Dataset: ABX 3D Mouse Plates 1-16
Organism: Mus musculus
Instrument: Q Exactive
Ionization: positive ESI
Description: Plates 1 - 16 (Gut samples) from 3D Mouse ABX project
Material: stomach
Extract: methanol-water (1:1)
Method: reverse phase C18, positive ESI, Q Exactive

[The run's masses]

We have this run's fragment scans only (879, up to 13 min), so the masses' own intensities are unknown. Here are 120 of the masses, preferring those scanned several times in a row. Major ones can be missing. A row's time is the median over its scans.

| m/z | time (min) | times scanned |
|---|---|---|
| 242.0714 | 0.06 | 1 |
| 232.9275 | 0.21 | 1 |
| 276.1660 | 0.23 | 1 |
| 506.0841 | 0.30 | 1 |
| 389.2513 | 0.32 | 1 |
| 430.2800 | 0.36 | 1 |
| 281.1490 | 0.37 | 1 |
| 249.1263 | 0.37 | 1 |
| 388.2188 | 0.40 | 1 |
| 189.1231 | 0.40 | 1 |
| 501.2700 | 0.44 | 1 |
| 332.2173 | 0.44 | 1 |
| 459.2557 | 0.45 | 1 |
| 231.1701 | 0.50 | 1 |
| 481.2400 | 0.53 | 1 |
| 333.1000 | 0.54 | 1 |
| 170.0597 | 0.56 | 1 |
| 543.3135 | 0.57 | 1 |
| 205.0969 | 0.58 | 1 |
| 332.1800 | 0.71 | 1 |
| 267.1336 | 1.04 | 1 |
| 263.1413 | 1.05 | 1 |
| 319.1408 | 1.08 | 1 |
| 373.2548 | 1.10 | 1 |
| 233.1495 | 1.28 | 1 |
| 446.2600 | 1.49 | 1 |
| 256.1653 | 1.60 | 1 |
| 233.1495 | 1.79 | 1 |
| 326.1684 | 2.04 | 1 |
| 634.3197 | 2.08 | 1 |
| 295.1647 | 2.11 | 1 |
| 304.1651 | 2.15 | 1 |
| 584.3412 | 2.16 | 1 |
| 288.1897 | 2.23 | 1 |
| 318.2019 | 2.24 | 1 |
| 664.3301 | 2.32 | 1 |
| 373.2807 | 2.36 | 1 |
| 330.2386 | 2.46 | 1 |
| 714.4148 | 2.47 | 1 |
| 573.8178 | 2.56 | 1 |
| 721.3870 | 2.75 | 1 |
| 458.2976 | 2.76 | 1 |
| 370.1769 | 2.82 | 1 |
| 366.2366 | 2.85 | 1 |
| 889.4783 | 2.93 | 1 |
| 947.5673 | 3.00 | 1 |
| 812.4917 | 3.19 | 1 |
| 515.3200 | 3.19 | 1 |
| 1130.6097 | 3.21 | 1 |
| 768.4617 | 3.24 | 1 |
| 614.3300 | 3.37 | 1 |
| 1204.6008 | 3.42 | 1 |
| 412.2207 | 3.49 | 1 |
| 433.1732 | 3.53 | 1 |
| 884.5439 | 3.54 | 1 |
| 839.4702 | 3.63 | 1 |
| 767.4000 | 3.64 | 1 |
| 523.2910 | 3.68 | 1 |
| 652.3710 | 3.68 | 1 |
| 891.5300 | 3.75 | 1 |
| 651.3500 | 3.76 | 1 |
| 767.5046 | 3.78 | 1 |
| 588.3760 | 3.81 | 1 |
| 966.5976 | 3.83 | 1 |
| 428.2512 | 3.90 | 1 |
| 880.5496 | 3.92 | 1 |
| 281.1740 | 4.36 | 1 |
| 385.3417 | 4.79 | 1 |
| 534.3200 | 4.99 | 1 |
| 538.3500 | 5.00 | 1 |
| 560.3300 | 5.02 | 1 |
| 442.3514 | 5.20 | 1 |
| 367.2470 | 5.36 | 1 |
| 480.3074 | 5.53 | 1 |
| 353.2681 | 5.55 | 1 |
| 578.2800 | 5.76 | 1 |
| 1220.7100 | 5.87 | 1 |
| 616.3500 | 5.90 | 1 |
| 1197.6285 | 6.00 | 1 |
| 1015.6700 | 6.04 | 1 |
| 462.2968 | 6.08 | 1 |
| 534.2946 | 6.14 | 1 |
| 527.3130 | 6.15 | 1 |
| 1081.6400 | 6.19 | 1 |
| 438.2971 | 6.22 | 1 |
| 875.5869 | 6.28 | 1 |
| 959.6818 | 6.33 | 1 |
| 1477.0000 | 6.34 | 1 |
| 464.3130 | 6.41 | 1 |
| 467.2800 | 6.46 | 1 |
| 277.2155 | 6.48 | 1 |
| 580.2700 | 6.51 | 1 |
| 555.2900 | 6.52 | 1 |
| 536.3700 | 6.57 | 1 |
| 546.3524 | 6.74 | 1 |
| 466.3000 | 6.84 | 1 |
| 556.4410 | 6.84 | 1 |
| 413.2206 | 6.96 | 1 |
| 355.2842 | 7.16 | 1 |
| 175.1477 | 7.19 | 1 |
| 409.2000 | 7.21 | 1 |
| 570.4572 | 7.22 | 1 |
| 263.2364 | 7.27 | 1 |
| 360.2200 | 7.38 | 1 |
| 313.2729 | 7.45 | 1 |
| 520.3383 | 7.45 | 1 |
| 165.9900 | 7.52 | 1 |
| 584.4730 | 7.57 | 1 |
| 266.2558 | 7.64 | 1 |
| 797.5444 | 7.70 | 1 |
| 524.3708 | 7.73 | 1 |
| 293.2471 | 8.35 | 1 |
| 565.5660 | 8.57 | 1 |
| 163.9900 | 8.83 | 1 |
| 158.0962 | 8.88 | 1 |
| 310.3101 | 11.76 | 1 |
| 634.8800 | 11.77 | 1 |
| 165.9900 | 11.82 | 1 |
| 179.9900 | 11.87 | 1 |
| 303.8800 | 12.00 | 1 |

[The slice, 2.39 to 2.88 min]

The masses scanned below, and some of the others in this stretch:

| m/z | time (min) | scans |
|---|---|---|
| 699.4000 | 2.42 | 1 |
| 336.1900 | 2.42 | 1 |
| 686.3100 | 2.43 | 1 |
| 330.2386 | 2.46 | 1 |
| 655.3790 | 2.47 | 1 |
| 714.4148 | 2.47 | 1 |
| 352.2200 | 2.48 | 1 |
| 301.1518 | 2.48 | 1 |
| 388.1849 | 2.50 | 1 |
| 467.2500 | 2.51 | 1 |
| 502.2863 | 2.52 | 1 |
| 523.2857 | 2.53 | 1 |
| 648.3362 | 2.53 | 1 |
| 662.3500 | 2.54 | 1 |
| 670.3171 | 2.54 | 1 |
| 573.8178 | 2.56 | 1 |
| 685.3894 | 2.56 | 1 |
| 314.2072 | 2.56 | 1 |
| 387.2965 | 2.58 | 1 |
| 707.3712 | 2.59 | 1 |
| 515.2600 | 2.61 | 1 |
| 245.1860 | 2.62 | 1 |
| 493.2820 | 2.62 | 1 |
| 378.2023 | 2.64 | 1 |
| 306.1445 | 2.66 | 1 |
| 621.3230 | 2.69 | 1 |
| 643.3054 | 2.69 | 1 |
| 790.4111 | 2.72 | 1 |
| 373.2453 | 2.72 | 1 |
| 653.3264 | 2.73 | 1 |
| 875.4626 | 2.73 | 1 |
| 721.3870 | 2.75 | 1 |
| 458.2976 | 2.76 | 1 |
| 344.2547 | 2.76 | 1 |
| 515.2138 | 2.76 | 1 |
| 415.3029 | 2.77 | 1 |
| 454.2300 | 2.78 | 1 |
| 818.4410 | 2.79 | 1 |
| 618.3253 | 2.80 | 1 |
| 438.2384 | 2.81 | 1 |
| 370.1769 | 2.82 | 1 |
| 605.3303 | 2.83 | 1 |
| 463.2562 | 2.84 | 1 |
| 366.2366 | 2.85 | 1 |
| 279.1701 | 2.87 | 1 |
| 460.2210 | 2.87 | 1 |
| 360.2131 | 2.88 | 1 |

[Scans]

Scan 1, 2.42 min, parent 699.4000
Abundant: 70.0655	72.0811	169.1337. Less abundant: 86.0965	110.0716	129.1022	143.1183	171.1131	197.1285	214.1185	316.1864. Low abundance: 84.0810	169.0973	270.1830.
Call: By mass alone: 171.1131 C8H15N2O2+, 169.1337 C9H17N2O+, 169.0973 C8H13N2O2+, 143.1183 C7H15N2O+, 129.1022 C6H13N2O+, 110.0716 C5H8N3+, 86.0965 C5H12N+, 84.0810 C5H10N+, 72.0811 C4H10N+, 70.0655 C4H8N+. Commonly read as 110.0716 (histidine immonium), 86.0965 (leucine or isoleucine immonium), 70.0655 (proline immonium), though other structures fit. No confident formula. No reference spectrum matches.

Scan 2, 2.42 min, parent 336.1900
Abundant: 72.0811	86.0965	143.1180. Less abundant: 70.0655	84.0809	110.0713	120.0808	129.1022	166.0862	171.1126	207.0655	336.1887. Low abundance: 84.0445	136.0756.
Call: Likely formula C17H25N3O4 ([M+H]+, ion C17H26N3O4+). This scan alone may not settle the call.
Chance of each structure for C17H25N3O4 [M+H]+:
  Val-Ala-Phe, CC(NC(=O)C(N)C(C)C)C(=O)NC(Cc1ccccc1)C(=O)O, p=28%
  Ala-Val-Phe, CC(N)C(=O)NC(C(=O)NC(Cc1ccccc1)C(=O)O)C(C)C, p=9%
  Gly-Leu-Phe, CC(C)CC(NC(=O)CN)C(=O)NC(Cc1ccccc1)C(=O)O, p=4%
  not listed, p=59%
Assigned peaks:
  m/z 336.1887 C17H26N3O4+ precursor
  m/z 207.0655 C11H11O4+
  m/z 171.1126 C8H15N2O2+
  m/z 166.0862 C9H12NO2+
  m/z 143.1180 C7H15N2O+
  m/z 136.0756 C8H10NO+
  m/z 129.1022 C6H13N2O+
  m/z 120.0808 C8H10N+
  m/z 110.0713 C5H8N3+
  m/z 86.0965 C5H12N+
  m/z 84.0809 C5H10N+
  m/z 84.0445 C4H6NO+
  m/z 72.0811 C4H10N+
  m/z 70.0655 C4H8N+

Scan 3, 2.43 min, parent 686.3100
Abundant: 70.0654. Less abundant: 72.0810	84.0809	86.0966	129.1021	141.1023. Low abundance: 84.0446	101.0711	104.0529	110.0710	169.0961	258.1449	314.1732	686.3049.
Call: Likely formula C30H45N7O10 ([M+Na]+, ion C30H45N7NaO10+). This ion alone may not settle the call.
Assigned peaks:
  m/z 686.3049 C30H45N7NaO10+ precursor
  m/z 258.1449 C11H20N3O4+
  m/z 169.0961 C6H11N5O+•
  m/z 141.1023 C7H13N2O+
  m/z 129.1021 C6H13N2O+
  m/z 110.0710 C5H8N3+
  m/z 101.0711 C4H9N2O+
  m/z 86.0966 C5H12N+
  m/z 84.0809 C5H10N+
  m/z 84.0446 C4H6NO+
  m/z 72.0810 C4H10N+
  m/z 70.0654 C4H8N+

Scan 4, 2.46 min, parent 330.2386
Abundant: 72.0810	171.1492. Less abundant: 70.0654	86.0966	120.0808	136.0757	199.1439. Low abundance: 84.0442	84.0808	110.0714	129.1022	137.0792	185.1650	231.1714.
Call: Likely formula C16H31N3O4 ([M+H]+, ion C16H32N3O4+).
Chance of each structure for C16H31N3O4 [M+H]+:
  Val-Val-Ile, CCC(C)C(NC(=O)C(NC(=O)C(N)C(C)C)C(C)C)C(=O)O, p=11%
  not listed, p=89%
Assigned peaks:
  m/z 199.1439 C10H19N2O2+
  m/z 185.1650 C10H21N2O+
  m/z 171.1492 C9H19N2O+
  m/z 136.0757 C8H10NO+
  m/z 129.1022 C6H13N2O+
  m/z 120.0808 C8H10N+
  m/z 110.0714 C5H8N3+
  m/z 86.0966 C5H12N+
  m/z 84.0808 C5H10N+
  m/z 84.0442 C4H6NO+
  m/z 72.0810 C4H10N+
  m/z 70.0654 C4H8N+

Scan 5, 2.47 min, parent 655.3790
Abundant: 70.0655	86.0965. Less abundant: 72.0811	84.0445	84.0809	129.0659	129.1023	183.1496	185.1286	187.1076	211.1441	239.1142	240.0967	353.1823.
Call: Best ion formula, uncertain: C29H51N8O9+.
Assigned peaks:
  m/z 240.0967 C8H12N6O3+•
  m/z 239.1142 C10H15N4O3+
  m/z 211.1441 C11H19N2O2+
  m/z 187.1076 C8H15N2O3+
  m/z 185.1286 C9H17N2O2+
  m/z 183.1496 C10H19N2O+
  m/z 129.1023 C6H13N2O+
  m/z 129.0659 C5H9N2O2+
  m/z 86.0965 C5H12N+
  m/z 84.0809 C5H10N+
  m/z 84.0445 C4H6NO+
  m/z 72.0811 C4H10N+
  m/z 70.0655 C4H8N+

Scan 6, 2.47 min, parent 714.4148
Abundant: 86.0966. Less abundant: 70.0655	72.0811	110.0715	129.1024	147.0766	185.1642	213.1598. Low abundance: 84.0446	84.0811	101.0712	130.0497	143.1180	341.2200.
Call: Best ion formula, uncertain: C31H56N9O10+.
Assigned peaks:
  m/z 341.2200 C17H25N8+
  m/z 213.1598 C11H21N2O2+
  m/z 185.1642 C10H21N2O+
  m/z 147.0766 C5H11N2O3+
  m/z 143.1180 C7H15N2O+
  m/z 130.0497 C5H8NO3+
  m/z 129.1024 C6H13N2O+
  m/z 110.0715 C5H8N3+
  m/z 101.0712 C4H9N2O+
  m/z 86.0966 C5H12N+
  m/z 84.0811 C5H10N+
  m/z 84.0446 C4H6NO+
  m/z 72.0811 C4H10N+
  m/z 70.0655 C4H8N+

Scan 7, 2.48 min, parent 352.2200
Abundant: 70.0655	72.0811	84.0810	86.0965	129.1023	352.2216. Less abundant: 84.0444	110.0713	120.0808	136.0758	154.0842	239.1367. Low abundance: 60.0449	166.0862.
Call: Elutes with scan 4, and the two masses fit one molecule, C16H31N3O4, as [M+H]+ there and [M+Na]+ here. The ion is then C16H31N3NaO4+.
Chance of each structure for C16H31N3O4 [M+Na]+:
  Val-Val-Ile, CCC(C)C(NC(=O)C(NC(=O)C(N)C(C)C)C(C)C)C(=O)O, p=10%
  Val-Val-Leu, CC(C)CC(NC(=O)C(NC(=O)C(N)C(C)C)C(C)C)C(=O)O, p=3%
  not listed, p=87%
Assigned peaks:
  m/z 352.2216 C16H31N3NaO4+ precursor
  m/z 239.1367 C10H20N2NaO3+
  m/z 166.0862 C9H12NO2+
  m/z 154.0842 C6H13NNaO2+
  m/z 136.0758 C8H10NO+
  m/z 129.1023 C6H13N2O+
  m/z 120.0808 C8H10N+
  m/z 110.0713 C5H8N3+
  m/z 86.0965 C5H12N+
  m/z 84.0810 C5H10N+
  m/z 84.0444 C4H6NO+
  m/z 72.0811 C4H10N+
  m/z 70.0655 C4H8N+
  m/z 60.0449 C2H6NO+

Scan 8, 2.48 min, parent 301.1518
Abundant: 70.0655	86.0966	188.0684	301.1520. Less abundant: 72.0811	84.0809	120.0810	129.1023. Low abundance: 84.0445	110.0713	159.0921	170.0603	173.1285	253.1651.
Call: Likely formula C15H22N2O3 ([M+Na]+, ion C15H22N2NaO3+).
Chance of each structure for C15H22N2O3 [M+Na]+:
  H-Leu-Phe-OH, CC(C)CC(N)C(=O)NC(Cc1ccccc1)C(=O)O, p=6%
  H-Ile-Phe, CCC(C)C(N)C(=O)NC(Cc1ccccc1)C(=O)O, p=5%
  Phenylalanylisoleucine, CCC(C)C(NC(=O)C(N)Cc1ccccc1)C(=O)O, p=5%
  H-Phe-Leu-OH, CC(C)CC(NC(=O)C(N)Cc1ccccc1)C(=O)O, p=3%
  not listed, p=81%
Assigned peaks:
  m/z 301.1520 C15H22N2NaO3+ precursor
  m/z 188.0684 C9H11NNaO2+
  m/z 173.1285 C8H17N2O2+
  m/z 159.0921 C10H11N2+
  m/z 129.1023 C6H13N2O+
  m/z 120.0810 C8H10N+
  m/z 86.0966 C5H12N+
  m/z 84.0809 C5H10N+
  m/z 84.0445 C4H6NO+
  m/z 72.0811 C4H10N+
  m/z 70.0655 C4H8N+

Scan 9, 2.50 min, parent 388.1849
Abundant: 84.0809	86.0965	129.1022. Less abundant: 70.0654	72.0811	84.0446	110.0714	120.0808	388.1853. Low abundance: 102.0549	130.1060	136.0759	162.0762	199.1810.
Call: Best ion formula, uncertain: C18H27N3NaO5+. This ion alone may not settle the call.
Assigned peaks:
  m/z 388.1853 C18H27N3NaO5+ precursor
  m/z 199.1810 C11H23N2O+
  m/z 162.0762 C6H12NO4+
  m/z 136.0759 C8H10NO+
  m/z 129.1022 C6H13N2O+
  m/z 120.0808 C8H10N+
  m/z 110.0714 C5H8N3+
  m/z 102.0549 C4H8NO2+
  m/z 86.0965 C5H12N+
  m/z 84.0809 C5H10N+
  m/z 84.0446 C4H6NO+
  m/z 72.0811 C4H10N+
  m/z 70.0654 C4H8N+

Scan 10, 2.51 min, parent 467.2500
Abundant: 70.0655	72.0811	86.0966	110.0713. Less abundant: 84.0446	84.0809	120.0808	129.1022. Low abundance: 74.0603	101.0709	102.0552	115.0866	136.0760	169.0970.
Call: Best ion formula, uncertain: C22H35N4O7+.
Assigned peaks:
  m/z 169.0970 C8H13N2O2+
  m/z 136.0760 C8H10NO+
  m/z 129.1022 C6H13N2O+
  m/z 120.0808 C8H10N+
  m/z 115.0866 C5H11N2O+
  m/z 110.0713 C5H8N3+
  m/z 102.0552 C4H8NO2+
  m/z 101.0709 C4H9N2O+
  m/z 86.0966 C5H12N+
  m/z 84.0809 C5H10N+
  m/z 84.0446 C4H6NO+
  m/z 74.0603 C3H8NO+
  m/z 72.0811 C4H10N+
  m/z 70.0655 C4H8N+

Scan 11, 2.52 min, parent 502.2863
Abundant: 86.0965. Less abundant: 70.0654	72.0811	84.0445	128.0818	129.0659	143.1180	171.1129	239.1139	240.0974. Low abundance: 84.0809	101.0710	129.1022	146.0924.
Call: Best ion formula, uncertain: C22H40N5O8+.
Assigned peaks:
  m/z 240.0974 C10H14N3O4+
  m/z 239.1139 C10H15N4O3+
  m/z 171.1129 C8H15N2O2+
  m/z 146.0924 C5H12N3O2+
  m/z 143.1180 C7H15N2O+
  m/z 129.1022 C6H13N2O+
  m/z 129.0659 C5H9N2O2+
  m/z 128.0818 C5H10N3O+
  m/z 101.0710 C4H9N2O+
  m/z 86.0965 C5H12N+
  m/z 84.0809 C5H10N+
  m/z 84.0445 C4H6NO+
  m/z 72.0811 C4H10N+
  m/z 70.0654 C4H8N+

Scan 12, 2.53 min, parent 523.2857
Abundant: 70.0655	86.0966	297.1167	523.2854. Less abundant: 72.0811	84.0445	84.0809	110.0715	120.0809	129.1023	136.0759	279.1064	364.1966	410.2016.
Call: By mass alone: 136.0759 C8H10NO+, 129.1023 C6H13N2O+, 120.0809 C8H10N+, 110.0715 C5H8N3+, 86.0966 C5H12N+, 84.0809 C5H10N+, 84.0445 C4H6NO+, 72.0811 C4H10N+, 70.0655 C4H8N+. Commonly read as 136.0759 (tyrosine immonium), 120.0809 (phenylalanine immonium), 110.0715 (histidine immonium), though other structures fit. No confident formula. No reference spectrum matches.

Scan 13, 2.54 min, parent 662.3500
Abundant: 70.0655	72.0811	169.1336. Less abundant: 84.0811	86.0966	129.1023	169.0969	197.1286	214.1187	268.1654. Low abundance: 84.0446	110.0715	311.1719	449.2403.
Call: Best ion formula, uncertain: C31H48N7O9+.
Assigned peaks:
  m/z 449.2403 C22H33N4O6+
  m/z 311.1719 C14H23N4O4+
  m/z 268.1654 C13H22N3O3+
  m/z 214.1187 C9H16N3O3+
  m/z 197.1286 C10H17N2O2+
  m/z 169.1336 C9H17N2O+
  m/z 169.0969 C8H13N2O2+
  m/z 129.1023 C6H13N2O+
  m/z 110.0715 C5H8N3+
  m/z 86.0966 C5H12N+
  m/z 84.0811 C5H10N+
  m/z 84.0446 C4H6NO+
  m/z 72.0811 C4H10N+
  m/z 70.0655 C4H8N+

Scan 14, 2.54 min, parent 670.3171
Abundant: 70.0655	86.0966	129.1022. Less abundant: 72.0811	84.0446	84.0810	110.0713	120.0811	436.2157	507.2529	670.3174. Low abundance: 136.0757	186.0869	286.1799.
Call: Likely formula C30H45N7O9 ([M+Na]+, ion C30H45N7NaO9+). This ion alone may not settle the call.
Assigned peaks:
  m/z 670.3174 C30H45N7NaO9+ precursor
  m/z 507.2529 C21H36N6NaO7+
  m/z 286.1799 C18H24NO2+
  m/z 186.0869 C7H12N3O3+
  m/z 136.0757 C8H10NO+
  m/z 129.1022 C6H13N2O+
  m/z 120.0811 C8H10N+
  m/z 110.0713 C5H8N3+
  m/z 86.0966 C5H12N+
  m/z 84.0810 C5H10N+
  m/z 84.0446 C4H6NO+
  m/z 72.0811 C4H10N+
  m/z 70.0655 C4H8N+

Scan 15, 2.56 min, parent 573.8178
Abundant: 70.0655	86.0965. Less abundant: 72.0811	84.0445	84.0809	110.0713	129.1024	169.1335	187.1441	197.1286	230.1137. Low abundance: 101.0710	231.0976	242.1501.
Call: By mass alone: 169.1335 C9H17N2O+, 129.1024 C6H13N2O+, 110.0713 C5H8N3+, 101.0710 C4H9N2O+, 86.0965 C5H12N+, 84.0809 C5H10N+, 84.0445 C4H6NO+, 72.0811 C4H10N+, 70.0655 C4H8N+. Commonly read as 110.0713 (histidine immonium), 86.0965 (leucine or isoleucine immonium), 84.0809 (lysine or pipecolate immonium), though other structures fit. No confident formula. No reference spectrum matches.

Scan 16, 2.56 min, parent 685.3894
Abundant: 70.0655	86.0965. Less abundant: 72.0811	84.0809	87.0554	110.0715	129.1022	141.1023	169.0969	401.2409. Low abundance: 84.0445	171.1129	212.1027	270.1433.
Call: By mass alone: 171.1129 C8H15N2O2+, 169.0969 C8H13N2O2+, 141.1023 C7H13N2O+, 129.1022 C6H13N2O+, 110.0715 C5H8N3+, 87.0554 C3H7N2O+, 86.0965 C5H12N+, 84.0809 C5H10N+, 84.0445 C4H6NO+, 72.0811 C4H10N+, 70.0655 C4H8N+. Commonly read as 110.0715 (histidine immonium), 86.0965 (leucine or isoleucine immonium), 84.0809 (lysine or pipecolate immonium), though other structures fit. No confident formula. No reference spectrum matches.

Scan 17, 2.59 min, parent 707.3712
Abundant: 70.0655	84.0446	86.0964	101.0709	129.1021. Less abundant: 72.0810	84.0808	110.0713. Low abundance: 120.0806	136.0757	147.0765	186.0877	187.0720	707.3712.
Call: By mass alone: 147.0765 C5H11N2O3+, 136.0757 C8H10NO+, 129.1021 C6H13N2O+, 120.0806 C8H10N+, 110.0713 C5H8N3+, 101.0709 C4H9N2O+, 86.0964 C5H12N+, 84.0808 C5H10N+, 84.0446 C4H6NO+, 72.0810 C4H10N+, 70.0655 C4H8N+. Commonly read as 110.0713 (histidine immonium), 86.0964 (leucine or isoleucine immonium), 84.0808 (lysine or pipecolate immonium), though other structures fit. No confident formula. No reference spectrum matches.

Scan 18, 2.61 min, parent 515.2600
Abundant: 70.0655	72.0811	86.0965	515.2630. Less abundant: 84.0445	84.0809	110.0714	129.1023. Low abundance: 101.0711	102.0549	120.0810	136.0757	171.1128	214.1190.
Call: By mass alone: 171.1128 C8H15N2O2+, 136.0757 C8H10NO+, 129.1023 C6H13N2O+, 120.0810 C8H10N+, 110.0714 C5H8N3+, 102.0549 C4H8NO2+, 101.0711 C4H9N2O+, 86.0965 C5H12N+, 84.0809 C5H10N+, 84.0445 C4H6NO+, 72.0811 C4H10N+, 70.0655 C4H8N+. Commonly read as 110.0714 (histidine immonium), 86.0965 (leucine or isoleucine immonium), 84.0809 (lysine or pipecolate immonium), though other structures fit. Ranked ion formulas (unconfirmed): C24H39N2O10+ 0.18. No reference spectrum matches.

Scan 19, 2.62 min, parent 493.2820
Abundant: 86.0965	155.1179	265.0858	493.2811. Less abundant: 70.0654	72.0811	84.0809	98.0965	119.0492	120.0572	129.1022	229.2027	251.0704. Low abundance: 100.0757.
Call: Best ion formula, uncertain: C28H37N4O4+.
Chance of each structure for C28H36N4O4 [M+H]+:
  O=C1C2c3cc(ccc3OC2c2ccc(O)cc2)C2CC(O)=NCCCN1CCCCNCCCN2, p=21%
  not listed, p=79%
Assigned peaks:
  m/z 493.2811 C28H37N4O4+ precursor
  m/z 265.0858 C17H13O3+
  m/z 251.0704 C16H11O3+
  m/z 229.2027 C11H25N4O+
  m/z 155.1179 C8H15N2O+
  m/z 129.1022 C6H13N2O+
  m/z 120.0572 C8H8O+•
  m/z 119.0492 C8H7O+
  m/z 100.0757 C5H10NO+
  m/z 98.0965 C6H12N+
  m/z 86.0965 C5H12N+
  m/z 84.0809 C5H10N+
  m/z 72.0811 C4H10N+
  m/z 70.0654 C4H8N+

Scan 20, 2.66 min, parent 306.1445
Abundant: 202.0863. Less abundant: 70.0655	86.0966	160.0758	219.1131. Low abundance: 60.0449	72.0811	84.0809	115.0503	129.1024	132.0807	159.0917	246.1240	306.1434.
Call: [M+H]+ of C15H19N3O4; probably COC(=O)C(Cc1c[nH]c2ccccc12)NC(=O)C(N)CO or a near isomer.
Assigned peaks:
  m/z 306.1434 C15H20N3O4+ precursor
  m/z 246.1240 C13H16N3O2+
  m/z 219.1131 C12H15N2O2+
  m/z 202.0863 C12H12NO2+
  m/z 160.0758 C10H10NO+
  m/z 159.0917 C10H11N2+
  m/z 132.0807 C9H10N+
  m/z 129.1024 C6H13N2O+
  m/z 115.0503 C4H7N2O2+
  m/z 86.0966 C5H12N+
  m/z 84.0809 C5H10N+
  m/z 72.0811 C4H10N+
  m/z 70.0655 C4H8N+
  m/z 60.0449 C2H6NO+

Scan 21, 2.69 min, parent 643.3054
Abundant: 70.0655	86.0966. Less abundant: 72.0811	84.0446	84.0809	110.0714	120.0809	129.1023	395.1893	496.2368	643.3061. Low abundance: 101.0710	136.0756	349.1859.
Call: By mass alone: 136.0756 C8H10NO+, 129.1023 C6H13N2O+, 120.0809 C8H10N+, 110.0714 C5H8N3+, 101.0710 C4H9N2O+, 86.0966 C5H12N+, 84.0809 C5H10N+, 84.0446 C4H6NO+, 72.0811 C4H10N+, 70.0655 C4H8N+. Commonly read as 120.0809 (phenylalanine immonium), 110.0714 (histidine immonium), 86.0966 (leucine or isoleucine immonium), though other structures fit. No confident formula. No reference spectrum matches.

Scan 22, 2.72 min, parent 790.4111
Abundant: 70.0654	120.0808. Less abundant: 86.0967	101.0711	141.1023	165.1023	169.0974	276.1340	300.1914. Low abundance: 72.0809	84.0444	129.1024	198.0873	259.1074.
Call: Best ion formula, uncertain: C36H56N9O11+.
Chance of each structure for C36H55N9O11 [M+H]+:
  CC(C)CC(NC(=O)C(C)NC(=O)C1CCCN1C(=O)C(CO)NC(=O)C(CCC(N)=O)NC(=O)C(CCC(N)=O)NC(=O)C(N)Cc1ccccc1)C(=O)O (in silico), p=11%
  not listed, p=89%
Assigned peaks:
  m/z 300.1914 C14H26N3O4+
  m/z 276.1340 C14H18N3O3+
  m/z 259.1074 C14H15N2O3+
  m/z 198.0873 C8H12N3O3+
  m/z 169.0974 C8H13N2O2+
  m/z 165.1023 C9H13N2O+
  m/z 141.1023 C7H13N2O+
  m/z 129.1024 C6H13N2O+
  m/z 120.0808 C8H10N+
  m/z 101.0711 C4H9N2O+
  m/z 86.0967 C5H12N+
  m/z 84.0444 C4H6NO+
  m/z 72.0809 C4H10N+
  m/z 70.0654 C4H8N+

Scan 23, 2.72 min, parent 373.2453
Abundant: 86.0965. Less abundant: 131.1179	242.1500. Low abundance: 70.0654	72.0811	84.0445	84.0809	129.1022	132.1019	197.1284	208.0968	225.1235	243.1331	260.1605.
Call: [M+H]+ of C17H32N4O5; a weak lead is Gln-Leu-Ile, CCC(C)C(NC(=O)C(CC(C)C)NC(=O)C(N)CCC(N)=O)C(=O)O or something close to it.
Assigned peaks:
  m/z 243.1331 C11H19N2O4+
  m/z 242.1500 C11H20N3O3+
  m/z 225.1235 C11H17N2O3+
  m/z 197.1284 C10H17N2O2+
  m/z 132.1019 C6H14NO2+
  m/z 131.1179 C6H15N2O+
  m/z 129.1022 C6H13N2O+
  m/z 86.0965 C5H12N+
  m/z 84.0809 C5H10N+
  m/z 70.0654 C4H8N+

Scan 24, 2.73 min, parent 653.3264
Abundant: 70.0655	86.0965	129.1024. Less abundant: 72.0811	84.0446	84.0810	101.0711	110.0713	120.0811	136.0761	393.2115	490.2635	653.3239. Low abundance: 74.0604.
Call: Best ion formula, uncertain: C28H45N8O10+. This ion alone may not settle the call.
Assigned peaks:
  m/z 653.3239 C28H45N8O10+ precursor
  m/z 393.2115 C18H33O9+
  m/z 136.0761 C8H10NO+
  m/z 129.1024 C6H13N2O+
  m/z 120.0811 C8H10N+
  m/z 110.0713 C5H8N3+
  m/z 101.0711 C4H9N2O+
  m/z 86.0965 C5H12N+
  m/z 84.0810 C5H10N+
  m/z 84.0446 C4H6NO+
  m/z 74.0604 C3H8NO+
  m/z 72.0811 C4H10N+
  m/z 70.0655 C4H8N+

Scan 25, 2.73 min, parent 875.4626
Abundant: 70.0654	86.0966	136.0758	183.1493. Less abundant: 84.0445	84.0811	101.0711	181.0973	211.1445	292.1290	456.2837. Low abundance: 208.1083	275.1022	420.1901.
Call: By mass alone: 136.0758 C8H10NO+, 101.0711 C4H9N2O+, 86.0966 C5H12N+, 84.0811 C5H10N+, 84.0445 C4H6NO+, 70.0654 C4H8N+. Commonly read as 136.0758 (tyrosine immonium), 86.0966 (leucine or isoleucine immonium), 84.0811 (lysine or pipecolate immonium), though other structures fit. No confident formula. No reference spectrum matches.

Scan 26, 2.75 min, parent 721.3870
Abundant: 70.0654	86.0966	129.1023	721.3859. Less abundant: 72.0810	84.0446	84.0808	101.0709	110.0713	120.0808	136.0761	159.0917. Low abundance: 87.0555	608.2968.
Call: By mass alone: 159.0917 C10H11N2+, 136.0761 C8H10NO+, 129.1023 C6H13N2O+, 120.0808 C8H10N+, 110.0713 C5H8N3+, 101.0709 C4H9N2O+, 87.0555 C3H7N2O+, 86.0966 C5H12N+, 84.0808 C5H10N+, 84.0446 C4H6NO+, 72.0810 C4H10N+, 70.0654 C4H8N+. Commonly read as 159.0917 (tryptophan immonium), 136.0761 (tyrosine immonium), 120.0808 (phenylalanine immonium), though other structures fit. No confident formula. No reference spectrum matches.

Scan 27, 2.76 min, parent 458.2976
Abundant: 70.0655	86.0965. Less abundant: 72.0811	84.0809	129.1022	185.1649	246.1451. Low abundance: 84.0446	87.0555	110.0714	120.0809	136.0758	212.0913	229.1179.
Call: Likely formula C21H39N5O6 ([M+H]+, ion C21H40N5O6+).
Assigned peaks:
  m/z 246.1451 C10H20N3O4+
  m/z 229.1179 C10H17N2O4+
  m/z 212.0913 C10H14NO4+
  m/z 185.1649 C10H21N2O+
  m/z 136.0758 C8H10NO+
  m/z 129.1022 C6H13N2O+
  m/z 120.0809 C8H10N+
  m/z 110.0714 C5H8N3+
  m/z 87.0555 C3H7N2O+
  m/z 86.0965 C5H12N+
  m/z 84.0809 C5H10N+
  m/z 84.0446 C4H6NO+
  m/z 72.0811 C4H10N+
  m/z 70.0655 C4H8N+

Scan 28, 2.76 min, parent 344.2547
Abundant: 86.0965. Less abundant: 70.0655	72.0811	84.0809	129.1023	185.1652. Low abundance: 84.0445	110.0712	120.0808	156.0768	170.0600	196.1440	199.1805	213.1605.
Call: Likely formula C17H33N3O4 ([M+H]+, ion C17H34N3O4+).
Assigned peaks:
  m/z 213.1605 C11H21N2O2+
  m/z 199.1805 C11H23N2O+
  m/z 196.1440 C10H18N3O+
  m/z 185.1652 C10H21N2O+
  m/z 170.0600 C11H8NO+
  m/z 156.0768 C6H10N3O2+
  m/z 129.1023 C6H13N2O+
  m/z 120.0808 C8H10N+
  m/z 110.0712 C5H8N3+
  m/z 86.0965 C5H12N+
  m/z 84.0809 C5H10N+
  m/z 84.0445 C4H6NO+
  m/z 72.0811 C4H10N+
  m/z 70.0655 C4H8N+

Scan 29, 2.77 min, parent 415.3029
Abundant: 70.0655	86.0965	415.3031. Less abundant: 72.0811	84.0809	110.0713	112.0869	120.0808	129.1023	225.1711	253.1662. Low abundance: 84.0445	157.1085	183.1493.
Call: Likely formula C19H38N6O4 ([M+H]+, ion C19H39N6O4+). Likely class: Polypeptides.
Assigned peaks:
  m/z 415.3031 C19H39N6O4+ precursor
  m/z 253.1662 C12H21N4O2+
  m/z 225.1711 C11H21N4O+
  m/z 183.1493 C10H19N2O+
  m/z 157.1085 C6H13N4O+
  m/z 129.1023 C6H13N2O+
  m/z 120.0808 C8H10N+
  m/z 112.0869 C5H10N3+
  m/z 110.0713 C5H8N3+
  m/z 86.0965 C5H12N+
  m/z 84.0809 C5H10N+
  m/z 84.0445 C4H6NO+
  m/z 72.0811 C4H10N+
  m/z 70.0655 C4H8N+

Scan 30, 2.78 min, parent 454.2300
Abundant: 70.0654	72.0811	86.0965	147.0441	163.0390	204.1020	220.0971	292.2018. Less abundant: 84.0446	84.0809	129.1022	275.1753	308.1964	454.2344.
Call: By mass alone: 129.1022 C6H13N2O+, 86.0965 C5H12N+, 84.0809 C5H10N+, 84.0446 C4H6NO+, 72.0811 C4H10N+, 70.0654 C4H8N+. Commonly read as 86.0965 (leucine or isoleucine immonium), 84.0809 (lysine or pipecolate immonium), 84.0446 (glutamate or glutamine fragment), though other structures fit. Ranked ion formulas (unconfirmed): C20H32N5O7+ 0.17. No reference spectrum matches.

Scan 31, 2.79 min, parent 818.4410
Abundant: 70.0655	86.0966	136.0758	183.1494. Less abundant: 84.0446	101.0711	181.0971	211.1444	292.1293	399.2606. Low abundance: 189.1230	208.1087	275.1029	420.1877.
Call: Best ion formula, uncertain: C38H60N9O11+.
Assigned peaks:
  m/z 211.1444 C11H19N2O2+
  m/z 208.1087 C10H14N3O2+
  m/z 189.1230 C8H17N2O3+
  m/z 183.1494 C10H19N2O+
  m/z 181.0971 C9H13N2O2+
  m/z 136.0758 C8H10NO+
  m/z 101.0711 C4H9N2O+
  m/z 86.0966 C5H12N+
  m/z 84.0446 C4H6NO+
  m/z 70.0655 C4H8N+

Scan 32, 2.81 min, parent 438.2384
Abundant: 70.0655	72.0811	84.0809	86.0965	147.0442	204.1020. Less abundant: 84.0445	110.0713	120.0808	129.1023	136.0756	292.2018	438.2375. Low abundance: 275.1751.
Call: [M+H]+ of C25H31N3O4; best candidate, uncertain: Dicoumaroyl Spermidine, O=C(C=Cc1ccc(O)cc1)NCCCCNCCCNC(=O)C=Cc1ccc(O)cc1.
Chance of each structure for C25H31N3O4 [M+H]+:
  Dicoumaroyl Spermidine, O=C(C=Cc1ccc(O)cc1)NCCCCNCCCNC(=O)C=Cc1ccc(O)cc1, p=65%
  O=C1CC(c2ccc(O)cc2)NCCCN(C(=O)C=Cc2ccc(O)cc2)CCCCN1, p=5%
  NCCCNCCCCN(C(=O)C=Cc1ccc(O)cc1)C(=O)C=Cc1ccc(O)cc1, p=3%
  not listed, p=27%
Assigned peaks:
  m/z 438.2375 C25H32N3O4+ precursor
  m/z 292.2018 C16H26N3O2+
  m/z 275.1751 C16H23N2O2+
  m/z 204.1020 C12H14NO2+
  m/z 147.0442 C9H7O2+
  m/z 136.0756 C8H10NO+
  m/z 129.1023 C6H13N2O+
  m/z 120.0808 C8H10N+
  m/z 110.0713 C5H8N3+
  m/z 86.0965 C5H12N+
  m/z 84.0809 C5H10N+
  m/z 84.0445 C4H6NO+
  m/z 72.0811 C4H10N+
  m/z 70.0655 C4H8N+

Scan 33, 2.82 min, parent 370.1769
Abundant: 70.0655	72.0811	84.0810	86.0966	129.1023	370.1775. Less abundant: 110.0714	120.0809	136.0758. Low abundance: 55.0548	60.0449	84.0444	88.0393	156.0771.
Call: Best ion formula, uncertain: C20H24N3O4+. This ion alone may not settle the call.
Assigned peaks:
  m/z 370.1775 C20H24N3O4+ precursor
  m/z 156.0771 C6H10N3O2+
  m/z 136.0758 C8H10NO+
  m/z 129.1023 C6H13N2O+
  m/z 120.0809 C8H10N+
  m/z 110.0714 C5H8N3+
  m/z 88.0393 C3H6NO2+
  m/z 86.0966 C5H12N+
  m/z 84.0810 C5H10N+
  m/z 84.0444 C4H6NO+
  m/z 72.0811 C4H10N+
  m/z 70.0655 C4H8N+
  m/z 60.0449 C2H6NO+
  m/z 55.0548 C4H7+

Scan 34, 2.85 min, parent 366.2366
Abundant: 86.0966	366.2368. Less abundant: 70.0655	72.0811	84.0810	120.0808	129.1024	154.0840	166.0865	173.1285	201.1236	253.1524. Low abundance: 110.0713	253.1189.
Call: Likely formula C17H33N3O4 ([M+Na]+, ion C17H33N3NaO4+).
Assigned peaks:
  m/z 366.2368 C17H33N3NaO4+ precursor
  m/z 253.1524 C11H22N2NaO3+
  m/z 201.1236 C9H17N2O3+
  m/z 173.1285 C8H17N2O2+
  m/z 166.0865 C9H12NO2+
  m/z 154.0840 C6H13NNaO2+
  m/z 129.1024 C6H13N2O+
  m/z 120.0808 C8H10N+
  m/z 110.0713 C5H8N3+
  m/z 86.0966 C5H12N+
  m/z 84.0810 C5H10N+
  m/z 72.0811 C4H10N+
  m/z 70.0655 C4H8N+

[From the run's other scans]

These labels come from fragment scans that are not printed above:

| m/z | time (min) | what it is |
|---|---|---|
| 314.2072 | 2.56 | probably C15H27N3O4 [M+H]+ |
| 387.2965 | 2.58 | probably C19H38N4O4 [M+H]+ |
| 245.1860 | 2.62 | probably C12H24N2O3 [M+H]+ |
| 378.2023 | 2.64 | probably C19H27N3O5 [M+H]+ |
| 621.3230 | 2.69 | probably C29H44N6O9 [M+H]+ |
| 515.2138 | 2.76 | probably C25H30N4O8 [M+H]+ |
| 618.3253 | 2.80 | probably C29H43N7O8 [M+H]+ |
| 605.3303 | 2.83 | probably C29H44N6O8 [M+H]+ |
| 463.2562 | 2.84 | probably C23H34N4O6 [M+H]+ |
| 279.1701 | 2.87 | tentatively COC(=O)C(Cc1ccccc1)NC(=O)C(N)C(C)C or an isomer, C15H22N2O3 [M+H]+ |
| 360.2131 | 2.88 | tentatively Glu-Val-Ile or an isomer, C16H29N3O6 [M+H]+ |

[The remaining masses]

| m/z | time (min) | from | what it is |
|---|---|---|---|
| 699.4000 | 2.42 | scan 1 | no label |
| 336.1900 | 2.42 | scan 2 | probably C17H25N3O4 [M+H]+ |
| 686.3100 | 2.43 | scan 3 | probably C30H45N7O10 [M+Na]+ |
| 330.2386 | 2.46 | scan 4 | probably C16H31N3O4 [M+H]+ |
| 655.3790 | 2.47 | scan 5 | tentatively C29H51N8O9+ |
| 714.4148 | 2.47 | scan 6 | tentatively C31H56N9O10+ |
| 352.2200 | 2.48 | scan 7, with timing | probably [M+Na]+ of the molecule that gives 330.2386 (C16H31N3O4) |
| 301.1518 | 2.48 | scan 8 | probably C15H22N2O3 [M+Na]+ |
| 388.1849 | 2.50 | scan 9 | tentatively C18H27N3NaO5+ |
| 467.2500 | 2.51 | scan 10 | tentatively C22H35N4O7+ |
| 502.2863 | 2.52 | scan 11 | tentatively C22H40N5O8+ |
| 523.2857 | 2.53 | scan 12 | no label |
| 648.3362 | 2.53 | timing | probably [M+H]+ of the molecule that gives 670.3171 (C30H45N7O9) |
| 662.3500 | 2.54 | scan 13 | tentatively C31H48N7O9+ |
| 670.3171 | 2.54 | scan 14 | probably C30H45N7O9 [M+Na]+ |
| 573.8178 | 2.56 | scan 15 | no label |
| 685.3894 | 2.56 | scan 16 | no label |
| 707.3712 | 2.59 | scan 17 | no label |
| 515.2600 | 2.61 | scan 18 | no label |
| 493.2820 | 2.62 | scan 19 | tentatively C28H37N4O4+ |
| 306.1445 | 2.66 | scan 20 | likely COC(=O)C(Cc1c[nH]c2ccccc12)NC(=O)C(N)CO or an isomer, C15H19N3O4 [M+H]+ |
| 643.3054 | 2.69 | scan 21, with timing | probably [M+Na]+ of the molecule that gives 621.3230 (C29H44N6O9) |
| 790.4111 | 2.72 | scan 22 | tentatively C36H56N9O11+ |
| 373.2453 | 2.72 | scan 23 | tentatively Gln-Leu-Ile or an isomer, C17H32N4O5 [M+H]+ |
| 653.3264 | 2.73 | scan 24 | tentatively C28H45N8O10+ |
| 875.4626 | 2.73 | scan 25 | no label |
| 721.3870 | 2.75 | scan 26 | no label |
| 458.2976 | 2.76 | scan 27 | probably C21H39N5O6 [M+H]+ |
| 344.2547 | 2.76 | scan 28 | probably C17H33N3O4 [M+H]+ |
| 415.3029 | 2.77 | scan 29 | probably C19H38N6O4 [M+H]+ |
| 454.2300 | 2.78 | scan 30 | no label |
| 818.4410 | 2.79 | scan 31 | tentatively C38H60N9O11+ |
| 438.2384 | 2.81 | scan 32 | tentatively Dicoumaroyl Spermidine, C25H31N3O4 [M+H]+ |
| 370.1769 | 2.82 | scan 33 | tentatively C20H24N3O4+ |
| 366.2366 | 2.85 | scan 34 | probably C17H33N3O4 [M+Na]+ |
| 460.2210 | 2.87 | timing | probably [M+Na]+ of the molecule that gives 438.2384 (tentatively Dicoumaroyl Spermidine) |

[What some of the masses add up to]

- At 2.46 min, 2 masses probably come from one molecule, C16H31N3O4: 330.2386 [M+H]+ and 352.2200 [M+Na]+.
- At 2.54 min, 2 masses probably come from one molecule, C30H45N7O9: 670.3171 [M+Na]+ and 648.3362 [M+H]+.
- At 2.69 min, 2 masses probably come from one molecule, C29H44N6O9: 621.3230 [M+H]+ and 643.3054 [M+Na]+.
- At 2.81 min, 2 masses probably come from one molecule, tentatively Dicoumaroyl Spermidine (C25H31N3O4): 438.2384 [M+H]+ and 460.2210 [M+Na]+.